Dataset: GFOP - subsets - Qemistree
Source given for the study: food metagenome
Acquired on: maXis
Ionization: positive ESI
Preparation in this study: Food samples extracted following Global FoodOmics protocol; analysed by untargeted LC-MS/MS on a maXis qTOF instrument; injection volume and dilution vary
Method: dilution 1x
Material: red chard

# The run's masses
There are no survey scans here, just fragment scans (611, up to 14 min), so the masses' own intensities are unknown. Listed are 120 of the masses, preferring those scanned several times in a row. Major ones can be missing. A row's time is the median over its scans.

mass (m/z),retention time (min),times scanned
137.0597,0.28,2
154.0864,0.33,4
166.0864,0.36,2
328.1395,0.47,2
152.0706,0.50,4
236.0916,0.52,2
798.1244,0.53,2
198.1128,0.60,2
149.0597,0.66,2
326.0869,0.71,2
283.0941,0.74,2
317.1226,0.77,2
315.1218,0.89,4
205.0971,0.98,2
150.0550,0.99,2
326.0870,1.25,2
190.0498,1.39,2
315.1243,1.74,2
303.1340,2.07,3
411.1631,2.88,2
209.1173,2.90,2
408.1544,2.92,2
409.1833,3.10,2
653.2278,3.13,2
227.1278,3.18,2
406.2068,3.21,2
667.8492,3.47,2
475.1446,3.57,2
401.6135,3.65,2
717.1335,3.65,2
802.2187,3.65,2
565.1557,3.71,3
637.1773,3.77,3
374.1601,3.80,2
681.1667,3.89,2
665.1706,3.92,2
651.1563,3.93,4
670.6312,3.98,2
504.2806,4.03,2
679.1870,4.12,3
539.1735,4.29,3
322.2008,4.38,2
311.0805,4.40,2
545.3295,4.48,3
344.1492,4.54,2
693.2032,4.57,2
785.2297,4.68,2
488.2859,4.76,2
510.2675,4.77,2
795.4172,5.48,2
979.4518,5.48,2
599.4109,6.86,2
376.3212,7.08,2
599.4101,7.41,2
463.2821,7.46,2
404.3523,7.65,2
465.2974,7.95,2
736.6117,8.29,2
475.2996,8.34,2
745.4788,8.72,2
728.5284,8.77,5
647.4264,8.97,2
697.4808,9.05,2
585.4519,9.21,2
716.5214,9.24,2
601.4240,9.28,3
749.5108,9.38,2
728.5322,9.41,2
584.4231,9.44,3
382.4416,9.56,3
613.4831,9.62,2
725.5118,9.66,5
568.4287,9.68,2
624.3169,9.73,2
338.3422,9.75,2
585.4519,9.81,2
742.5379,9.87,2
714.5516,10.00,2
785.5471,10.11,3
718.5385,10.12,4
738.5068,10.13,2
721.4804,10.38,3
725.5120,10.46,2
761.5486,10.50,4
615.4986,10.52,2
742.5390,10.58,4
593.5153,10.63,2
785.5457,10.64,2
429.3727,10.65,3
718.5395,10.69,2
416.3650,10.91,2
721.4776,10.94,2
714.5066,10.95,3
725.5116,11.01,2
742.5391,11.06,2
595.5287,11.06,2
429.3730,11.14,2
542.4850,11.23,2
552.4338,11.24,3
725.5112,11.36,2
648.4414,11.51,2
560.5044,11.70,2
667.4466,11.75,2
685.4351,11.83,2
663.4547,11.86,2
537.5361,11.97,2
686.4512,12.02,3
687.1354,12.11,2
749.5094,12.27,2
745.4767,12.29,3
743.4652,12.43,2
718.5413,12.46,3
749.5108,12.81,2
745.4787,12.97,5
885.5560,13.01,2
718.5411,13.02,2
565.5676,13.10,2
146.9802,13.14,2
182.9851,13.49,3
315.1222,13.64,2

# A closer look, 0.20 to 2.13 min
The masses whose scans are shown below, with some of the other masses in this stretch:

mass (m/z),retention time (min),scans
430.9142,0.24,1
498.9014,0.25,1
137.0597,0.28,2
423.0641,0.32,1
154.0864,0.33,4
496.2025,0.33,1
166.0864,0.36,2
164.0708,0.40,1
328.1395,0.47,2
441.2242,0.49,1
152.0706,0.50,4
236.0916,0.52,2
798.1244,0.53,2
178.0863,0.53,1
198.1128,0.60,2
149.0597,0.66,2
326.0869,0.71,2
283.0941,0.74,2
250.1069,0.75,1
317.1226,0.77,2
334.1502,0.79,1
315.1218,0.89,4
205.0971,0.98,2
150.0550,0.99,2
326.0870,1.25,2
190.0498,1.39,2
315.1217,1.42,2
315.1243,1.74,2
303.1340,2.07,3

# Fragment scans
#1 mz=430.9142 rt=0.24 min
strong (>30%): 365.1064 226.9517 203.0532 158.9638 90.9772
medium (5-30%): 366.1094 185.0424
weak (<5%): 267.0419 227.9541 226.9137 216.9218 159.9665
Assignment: Reads as salt cluster ion. Estimated probability 0.81.

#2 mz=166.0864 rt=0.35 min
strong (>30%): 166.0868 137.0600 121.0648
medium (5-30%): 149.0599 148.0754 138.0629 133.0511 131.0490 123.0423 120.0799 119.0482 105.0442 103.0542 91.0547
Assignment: Tentatively Norsalsolinol, Oc1cc2c(cc1O)CNCC2 (C9H11NO2, [M+H]+). Estimated probability 0.59. Likely class: Tetrahydroisoquinolines.
Structure candidates for C9H11NO2 [M+H]+, most likely first:
  0.59 Norsalsolinol, Oc1cc2c(cc1O)CNCC2
  0.07 5-methyl-2,3-dihydro-1H-isoindole-4,6-diol, Cc1c(O)cc2c(c1O)CNC2
  0.07 3-(azetidin-3-yl)benzene-1,2-diol, Oc1cccc(C2CNC2)c1O
  0.04 1,2,3,4-tetrahydroisoquinoline-7,8-diol, Oc1ccc2c(c1O)CNCC2
  0.23 other
Fragment ions:
  166.0868: precursor
  149.0599: C9H9O2+
  148.0754: C9H10NO+
  137.0600: C8H9O2+
  131.0490: C9H7O+
  121.0648: C8H9O+
  120.0799: C8H10N+
  103.0542: C8H7+
  91.0547: C7H7+

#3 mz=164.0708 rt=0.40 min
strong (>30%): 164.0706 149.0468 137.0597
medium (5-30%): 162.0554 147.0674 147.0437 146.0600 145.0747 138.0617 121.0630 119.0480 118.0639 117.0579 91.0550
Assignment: Ion C9H10NO2+, likely [M+H]+ of C9H9NO2; structure open. Estimated probability 0.84.
Structure candidates for C9H9NO2 [M+H]+, most likely first:
  0.28 3,4-dihydroisoquinoline-6,7-diol, Oc1cc2c(cc1O)CCN=C2
  0.06 3,4-dihydroisoquinoline-7,8-diol, Oc1ccc2c(c1O)C=NCC2
  0.66 other
Fragment ions:
  164.0706: precursor
  149.0468: C8H7NO2+•
  147.0437: C9H7O2+
  146.0600: C9H8NO+
  137.0597: C8H9O2+
  91.0550: C7H7+

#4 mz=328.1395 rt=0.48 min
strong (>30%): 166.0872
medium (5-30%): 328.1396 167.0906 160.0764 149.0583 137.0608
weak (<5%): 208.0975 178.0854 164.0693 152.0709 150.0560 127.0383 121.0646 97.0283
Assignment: Best ion formula, uncertain: C15H22NO7+. This ion alone may not settle the call. Estimated probability 0.71.
Fragment ions:
  328.1396: precursor
  166.0872: C9H12NO2+
  160.0764: C10H10NO+

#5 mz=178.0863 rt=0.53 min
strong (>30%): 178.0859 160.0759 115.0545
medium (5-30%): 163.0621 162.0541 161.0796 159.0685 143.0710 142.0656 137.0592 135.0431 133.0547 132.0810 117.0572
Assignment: Ion C10H12NO2+, likely [M+H]+ of C10H11NO2; structure open. Estimated probability 0.78.
Structure candidates for C10H11NO2 [M+H]+, most likely first:
  0.11 1,2-Dehydrosalsolinol, CC1=NCCc2cc(O)c(O)cc21
  0.89 other
Fragment ions:
  178.0859: precursor
  163.0621: C9H9NO2+•
  162.0541: C9H8NO2+
  160.0759: C10H10NO+
  159.0685: C10H9NO+•
  142.0656: C10H8N+
  137.0592: C8H9O2+
  135.0431: C8H7O2+
  132.0810: C9H10N+
  117.0572: C8H7N+•
  115.0545: C9H7+

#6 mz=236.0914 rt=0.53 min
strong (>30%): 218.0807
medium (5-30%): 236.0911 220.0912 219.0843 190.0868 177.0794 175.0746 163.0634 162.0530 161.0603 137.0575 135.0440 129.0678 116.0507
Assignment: Ion C12H14NO4+, likely [M+H]+ of C12H13NO4; structure open. Estimated probability 0.74.
Fragment ions:
  236.0911: precursor
  218.0807: C12H12NO3+
  190.0868: C11H12NO2+
  175.0746: C11H11O2+
  161.0603: C10H9O2+
  135.0440: C8H7O2+

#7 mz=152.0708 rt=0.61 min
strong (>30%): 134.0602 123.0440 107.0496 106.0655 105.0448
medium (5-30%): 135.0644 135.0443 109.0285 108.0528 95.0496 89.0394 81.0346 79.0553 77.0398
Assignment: The ion is C8H10NO2+. Estimated probability 1.00. Likely class: Phenols.
Fragment ions:
  135.0443: C8H7O2+
  134.0602: C8H8NO+
  123.0440: C7H7O2+
  109.0285: C6H5O2+
  107.0496: C7H7O+
  106.0655: C7H8N+
  95.0496: C6H7O+
  89.0394: C7H5+
  79.0553: C6H7+

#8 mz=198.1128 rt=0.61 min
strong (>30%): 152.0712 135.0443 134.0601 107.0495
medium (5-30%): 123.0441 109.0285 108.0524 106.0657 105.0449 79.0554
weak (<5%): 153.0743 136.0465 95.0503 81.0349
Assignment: Ion C10H16NO3+, likely [M+H]+ of C10H15NO3; structure open. Estimated probability 1.00.
Structure candidates for C10H15NO3 [M+H]+, most likely first:
  0.33 4-(2-amino-1-ethoxyethyl)benzene-1,2-diol, CCOC(CN)c1ccc(O)c(O)c1
  0.67 other
Fragment ions:
  152.0712: C8H10NO2+
  135.0443: C8H7O2+
  134.0601: C8H8NO+
  123.0441: C7H7O2+
  109.0285: C6H5O2+
  107.0495: C7H7O+
  106.0657: C7H8N+

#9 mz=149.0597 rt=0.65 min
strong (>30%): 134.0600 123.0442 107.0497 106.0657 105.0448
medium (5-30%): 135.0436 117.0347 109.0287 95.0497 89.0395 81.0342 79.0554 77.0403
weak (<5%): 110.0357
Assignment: The ion is C9H9O2+. Estimated probability 0.99.
Fragment ions:
  135.0436: C8H7O2+
  123.0442: C7H7O2+
  109.0287: C6H5O2+
  107.0497: C7H7O+
  95.0497: C6H7O+
  89.0395: C7H5+
  81.0342: C5H5O+

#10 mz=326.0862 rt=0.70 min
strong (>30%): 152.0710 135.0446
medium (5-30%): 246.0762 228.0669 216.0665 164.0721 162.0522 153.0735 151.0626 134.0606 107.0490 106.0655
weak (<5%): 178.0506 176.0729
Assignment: Best ion formula, uncertain: C14H16NO8+. Estimated probability 0.79.
Fragment ions:
  246.0762: C13H12NO4+
  216.0665: C12H10NO3+
  178.0506: C9H8NO3+
  152.0710: C8H10NO2+
  151.0626: C8H9NO2+•
  135.0446: C8H7O2+
  134.0606: C8H8NO+
  107.0490: C7H7O+
  106.0655: C7H8N+

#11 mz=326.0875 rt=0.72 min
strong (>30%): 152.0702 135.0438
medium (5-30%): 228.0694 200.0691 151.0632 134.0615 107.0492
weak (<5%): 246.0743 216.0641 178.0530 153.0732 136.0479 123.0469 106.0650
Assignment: Best ion formula, uncertain: C14H16NO8+. Estimated probability 0.79.
Fragment ions:
  152.0702: C8H10NO2+
  151.0632: C8H9NO2+•
  135.0438: C8H7O2+
  107.0492: C7H7O+
  106.0650: C7H8N+

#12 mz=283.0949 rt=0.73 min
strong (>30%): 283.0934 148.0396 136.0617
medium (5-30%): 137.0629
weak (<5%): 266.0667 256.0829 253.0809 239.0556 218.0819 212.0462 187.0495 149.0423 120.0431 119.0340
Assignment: Best ion formula, uncertain: C13H11N6O2+. Estimated probability 0.59.
Structure candidates for C13H10N6O2 [M+H]+, most likely first:
  0.18 C(=NNc1ncnc2nc[nH]c12)c1ccc2c(c1)OCO2
  0.06 O=C(O)c1ccc(C=NNc2ncnc3nc[nH]c23)cc1 (in silico)
  0.76 other
Fragment ions:
  283.0934: precursor
  266.0667: C13H8N5O2+
  256.0829: C12H10N5O2+
  212.0462: C11H6N3O2+
  187.0495: C10H7N2O2+
  148.0396: C8H6NO2+
  136.0617: C5H6N5+

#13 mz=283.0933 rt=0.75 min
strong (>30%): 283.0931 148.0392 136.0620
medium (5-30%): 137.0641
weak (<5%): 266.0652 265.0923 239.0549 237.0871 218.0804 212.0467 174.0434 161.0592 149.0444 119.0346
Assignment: Best ion formula, uncertain: C13H11N6O2+. Estimated probability 0.59.
Structure candidates for C13H10N6O2 [M+H]+, most likely first:
  0.18 C(=NNc1ncnc2nc[nH]c12)c1ccc2c(c1)OCO2
  0.06 O=C(O)c1ccc(C=NNc2ncnc3nc[nH]c23)cc1 (in silico)
  0.76 other
Fragment ions:
  283.0931: precursor
  148.0392: C8H6NO2+
  136.0620: C5H6N5+
  119.0346: C5H3N4+

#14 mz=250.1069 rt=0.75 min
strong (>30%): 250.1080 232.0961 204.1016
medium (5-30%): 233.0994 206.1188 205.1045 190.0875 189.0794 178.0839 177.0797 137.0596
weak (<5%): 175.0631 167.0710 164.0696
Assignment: The ion is C13H16NO4+. Estimated probability 1.00.
Fragment ions:
  250.1080: precursor
  232.0961: C13H14NO3+
  204.1016: C12H14NO2+
  137.0596: C8H9O2+

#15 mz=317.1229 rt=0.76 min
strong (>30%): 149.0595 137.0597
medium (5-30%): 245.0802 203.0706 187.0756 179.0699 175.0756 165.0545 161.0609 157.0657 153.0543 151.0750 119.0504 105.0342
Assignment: Tentatively Hydroxytyrosol 1-O-glucoside, OCC1OC(OCCc2ccc(O)c(O)c2)C(O)C(O)C1O or a related isomer (C14H20O8, [M+H]+). Estimated probability 0.55.
Structure candidates for C14H20O8 [M+H]+, most likely first:
  0.11 Hydroxytyrosol 1-O-glucoside, OCC1OC(OCCc2ccc(O)c(O)c2)C(O)C(O)C1O
  0.89 other
Fragment ions:
  245.0802: C14H13O4+
  203.0706: C12H11O3+
  187.0756: C12H11O2+
  179.0699: C10H11O3+
  175.0756: C11H11O2+
  165.0545: C9H9O3+
  157.0657: C11H9O+
  153.0543: C8H9O3+
  151.0750: C9H11O2+
  149.0595: C9H9O2+
  137.0597: C8H9O2+
  105.0342: C7H5O+

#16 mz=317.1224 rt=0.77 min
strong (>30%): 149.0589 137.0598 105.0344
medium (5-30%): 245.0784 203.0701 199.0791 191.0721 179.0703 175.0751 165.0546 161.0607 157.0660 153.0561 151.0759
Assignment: Best ion formula, uncertain: C14H21O8+. The call may need more than this one scan. Estimated probability 0.60.
Fragment ions:
  203.0701: C12H11O3+
  179.0703: C10H11O3+
  175.0751: C11H11O2+
  165.0546: C9H9O3+
  161.0607: C10H9O2+
  151.0759: C9H11O2+
  149.0589: C9H9O2+
  137.0598: C8H9O2+
  105.0344: C7H5O+

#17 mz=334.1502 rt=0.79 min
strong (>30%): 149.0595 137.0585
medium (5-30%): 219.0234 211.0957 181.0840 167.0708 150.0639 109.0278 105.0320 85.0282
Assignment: Ion C14H24NO8+, likely [M+NH4]+ of C14H20O8; structure open. This scan alone may not settle the call. Estimated probability 0.90.
Fragment ions:
  211.0957: C11H15O4+
  167.0708: C9H11O3+
  149.0595: C9H9O2+
  109.0278: C6H5O2+
  85.0282: C4H5O2+

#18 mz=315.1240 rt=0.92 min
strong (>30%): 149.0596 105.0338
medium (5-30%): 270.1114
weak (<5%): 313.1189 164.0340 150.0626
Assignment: [M+H]+ of C18H18O5; probably Diethylene glycol dibenzoate, O=C(OCCOCCOC(=O)c1ccccc1)c1ccccc1 or a near isomer. Estimated probability 0.88.
Structure candidates for C18H18O5 [M+H]+, most likely first:
  0.42 Diethylene glycol dibenzoate, O=C(OCCOCCOC(=O)c1ccccc1)c1ccccc1
  0.58 other
Fragment ions:
  149.0596: C9H9O2+
  105.0338: C7H5O+

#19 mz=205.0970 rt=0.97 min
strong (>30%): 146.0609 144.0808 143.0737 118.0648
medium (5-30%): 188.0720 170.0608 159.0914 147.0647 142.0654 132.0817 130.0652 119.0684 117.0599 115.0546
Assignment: Tryptophan, C11H12N2O2, [M+H]+, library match (level 2). SMILES NC(Cc1c[nH]c2ccccc12)C(=O)O. Belongs to Organoheterocyclic compounds > Indoles and derivatives.
Fragment ions:
  170.0608: C11H8NO+
  159.0914: C10H11N2+ tryptophan immonium
  146.0609: C9H8NO+
  144.0808: C10H10N+
  143.0737: C10H9N+•
  142.0654: C10H8N+
  132.0817: C9H10N+ (*Cc1c[nH]c2ccccc12)
  130.0652: C9H8N+ indolylmethyl (quinolinium)
  118.0648: C8H8N+ (*c1c[nH]c2ccccc12)
  115.0546: C9H7+

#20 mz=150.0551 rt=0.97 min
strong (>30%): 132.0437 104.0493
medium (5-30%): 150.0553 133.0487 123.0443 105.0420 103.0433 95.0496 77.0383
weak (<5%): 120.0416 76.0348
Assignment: [M+H]+ of C8H7NO2, probably 5,6-Dihydroxyindole, Oc1cc2cc[nH]c2cc1O. Estimated probability 0.70.
Structure candidates for C8H7NO2 [M+H]+, most likely first:
  0.70 5,6-Dihydroxyindole, Oc1cc2cc[nH]c2cc1O
  0.30 other
Fragment ions:
  150.0553: precursor
  132.0437: C8H6NO+
  123.0443: C7H7O2+
  104.0493: C7H6N+
  95.0496: C6H7O+
  77.0383: C6H5+ phenyl

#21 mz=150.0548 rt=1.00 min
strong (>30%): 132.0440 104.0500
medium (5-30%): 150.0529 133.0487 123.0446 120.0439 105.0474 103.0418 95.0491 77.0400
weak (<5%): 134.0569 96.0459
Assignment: [M+H]+ of C8H7NO2, probably 5,6-Dihydroxyindole, Oc1cc2cc[nH]c2cc1O. Estimated probability 0.70. Likely class: Indoles and derivatives.
Structure candidates for C8H7NO2 [M+H]+, most likely first:
  0.70 5,6-Dihydroxyindole, Oc1cc2cc[nH]c2cc1O
  0.30 other
Fragment ions:
  132.0440: C8H6NO+
  123.0446: C7H7O2+
  120.0439: C7H6NO+
  104.0500: C7H6N+
  95.0491: C6H7O+

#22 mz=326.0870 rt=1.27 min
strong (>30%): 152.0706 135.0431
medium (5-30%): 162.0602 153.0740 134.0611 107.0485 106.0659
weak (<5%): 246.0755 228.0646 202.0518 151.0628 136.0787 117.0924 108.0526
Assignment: Best ion formula, uncertain: C14H16NO8+. Estimated probability 0.79.
Fragment ions:
  152.0706: C8H10NO2+
  134.0611: C8H8NO+
  107.0485: C7H7O+
  106.0659: C7H8N+

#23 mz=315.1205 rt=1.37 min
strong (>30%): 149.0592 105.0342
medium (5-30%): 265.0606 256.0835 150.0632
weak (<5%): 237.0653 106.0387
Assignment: No confident match or formula.

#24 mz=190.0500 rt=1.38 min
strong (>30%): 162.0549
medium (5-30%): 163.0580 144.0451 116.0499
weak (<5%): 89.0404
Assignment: [M+H]+ of C10H7NO3, probably Kynurenic acid, O=C(O)c1cc(=O)c2ccccc2[nH]1. Estimated probability 0.80. Likely class: Quinolines and derivatives.
Structure candidates for C10H7NO3 [M+H]+, most likely first:
  0.80 Kynurenic acid, O=C(O)c1cc(=O)c2ccccc2[nH]1
  0.05 8-hydroxy-2-quinolinecarboxylic acid, O=C(O)c1ccc2cccc(O)c2n1
  0.15 other
Fragment ions:
  162.0549: C9H8NO2+
  144.0451: C9H6NO+
  116.0499: C8H6N+

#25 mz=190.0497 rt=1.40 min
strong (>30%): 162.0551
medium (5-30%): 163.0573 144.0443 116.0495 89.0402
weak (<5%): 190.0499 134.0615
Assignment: Level 2: Kynurenic acid | C10H7NO3 | [M+H]+ | O=C(O)c1cc(=O)c2ccccc2[nH]1 A positional isomer or stereoisomer could give the same spectrum. Belongs to Organoheterocyclic compounds / Quinolines and derivatives.
Fragment ions:
  190.0499: precursor
  162.0551: C9H8NO2+
  144.0443: C9H6NO+
  116.0495: C8H6N+

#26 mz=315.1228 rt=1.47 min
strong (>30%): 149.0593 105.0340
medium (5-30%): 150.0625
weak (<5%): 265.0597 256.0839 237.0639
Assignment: [M+H]+ of C18H18O5; probably Diethylene glycol dibenzoate, O=C(OCCOCCOC(=O)c1ccccc1)c1ccccc1 or a near isomer. Estimated probability 0.89.
Structure candidates for C18H18O5 [M+H]+, most likely first:
  0.42 Diethylene glycol dibenzoate, O=C(OCCOCCOC(=O)c1ccccc1)c1ccccc1
  0.58 other
Fragment ions:
  149.0593: C9H9O2+
  105.0340: C7H5O+

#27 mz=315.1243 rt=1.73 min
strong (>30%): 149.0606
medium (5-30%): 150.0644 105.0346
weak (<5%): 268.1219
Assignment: [M+H]+ of C18H18O5, probably Diethylene glycol dibenzoate, O=C(OCCOCCOC(=O)c1ccccc1)c1ccccc1. This scan alone may not settle the call. Estimated probability 0.81.
Structure candidates for C18H18O5 [M+H]+, most likely first:
  0.81 Diethylene glycol dibenzoate, O=C(OCCOCCOC(=O)c1ccccc1)c1ccccc1
  0.19 other
Fragment ions:
  149.0606: C9H9O2+ (*CCOC(=O)c1ccccc1)

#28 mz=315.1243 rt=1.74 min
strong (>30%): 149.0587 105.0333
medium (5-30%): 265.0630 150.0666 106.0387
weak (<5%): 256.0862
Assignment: Best ion formula, uncertain: C18H19O5+. This scan alone may not settle the call.

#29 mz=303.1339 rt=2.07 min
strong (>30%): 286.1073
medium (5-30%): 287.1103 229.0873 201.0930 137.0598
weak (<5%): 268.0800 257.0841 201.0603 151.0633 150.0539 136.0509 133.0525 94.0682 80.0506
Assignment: Tentatively Aspergillspin B, OCC(O)C(O)CC(O)c1nccc2c1[nH]c1ccccc12 (C16H18N2O4, [M+H]+). This scan alone may not settle the call. Estimated probability 0.55.
Structure candidates for C16H18N2O4 [M+H]+, most likely first:
  0.55 Aspergillspin B, OCC(O)C(O)CC(O)c1nccc2c1[nH]c1ccccc12
  0.45 other
Fragment ions:
  286.1073: C16H16NO4+
  137.0598: C8H9O2+

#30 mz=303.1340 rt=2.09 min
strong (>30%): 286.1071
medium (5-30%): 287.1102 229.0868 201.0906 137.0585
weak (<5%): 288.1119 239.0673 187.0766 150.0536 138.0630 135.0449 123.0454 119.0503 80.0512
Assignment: Tentatively Aspergillspin B, OCC(O)C(O)CC(O)c1nccc2c1[nH]c1ccccc12 (C16H18N2O4, [M+H]+). Estimated probability 0.56. Likely class: Harmala alkaloids. This scan alone may not settle the call.
Structure candidates for C16H18N2O4 [M+H]+, most likely first:
  0.56 Aspergillspin B, OCC(O)C(O)CC(O)c1nccc2c1[nH]c1ccccc12
  0.44 other
Fragment ions:
  286.1071: C16H16NO4+
  229.0868: C14H13O3+
  201.0906: C13H13O2+

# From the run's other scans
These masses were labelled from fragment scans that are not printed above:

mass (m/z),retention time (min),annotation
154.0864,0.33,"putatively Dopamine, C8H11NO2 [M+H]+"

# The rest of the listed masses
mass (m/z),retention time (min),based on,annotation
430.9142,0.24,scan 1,probably a salt cluster ion
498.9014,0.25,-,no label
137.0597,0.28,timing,probably [M+H-NH3]+ of the molecule that gives 154.0864 (putatively Dopamine)
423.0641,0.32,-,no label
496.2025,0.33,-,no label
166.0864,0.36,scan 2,"tentatively Norsalsolinol, C9H11NO2 [M+H]+"
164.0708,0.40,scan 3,probably C9H9NO2 [M+H]+
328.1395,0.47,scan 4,tentatively C15H22NO7+
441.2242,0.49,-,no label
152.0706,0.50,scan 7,C8H10NO2+
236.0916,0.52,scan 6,probably C12H13NO4 [M+H]+
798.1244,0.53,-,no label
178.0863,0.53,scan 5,probably C10H11NO2 [M+H]+
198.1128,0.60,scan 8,probably C10H15NO3 [M+H]+
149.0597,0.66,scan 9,C9H9O2+
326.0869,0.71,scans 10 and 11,tentatively C14H16NO8+
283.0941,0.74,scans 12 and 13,tentatively C13H11N6O2+
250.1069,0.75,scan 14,C13H16NO4+
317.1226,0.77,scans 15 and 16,"tentatively Hydroxytyrosol 1-O-glucoside or an isomer, C14H20O8 [M+H]+"
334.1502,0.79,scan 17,probably C14H20O8 [M+NH4]+
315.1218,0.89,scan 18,"likely Diethylene glycol dibenzoate or an isomer, C18H18O5 [M+H]+, usually a lab contaminant"
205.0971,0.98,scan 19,"putatively Tryptophan, C11H12N2O2 [M+H]+"
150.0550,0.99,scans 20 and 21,"likely 5,6-Dihydroxyindole, C8H7NO2 [M+H]+"
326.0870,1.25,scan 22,tentatively C14H16NO8+
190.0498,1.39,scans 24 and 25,"likely Kynurenic acid, C10H7NO3 [M+H]+"
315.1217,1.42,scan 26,"likely Diethylene glycol dibenzoate or an isomer, C18H18O5 [M+H]+, usually a lab contaminant"
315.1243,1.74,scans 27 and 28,"likely Diethylene glycol dibenzoate, C18H18O5 [M+H]+, usually a lab contaminant"
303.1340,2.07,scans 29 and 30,"tentatively Aspergillspin B, C16H18N2O4 [M+H]+"

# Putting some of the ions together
- At 0.33 min, 2 masses probably come from one molecule, putatively Dopamine (C8H11NO2): 154.0864 [M+H]+ and 137.0597 [M+H-NH3]+.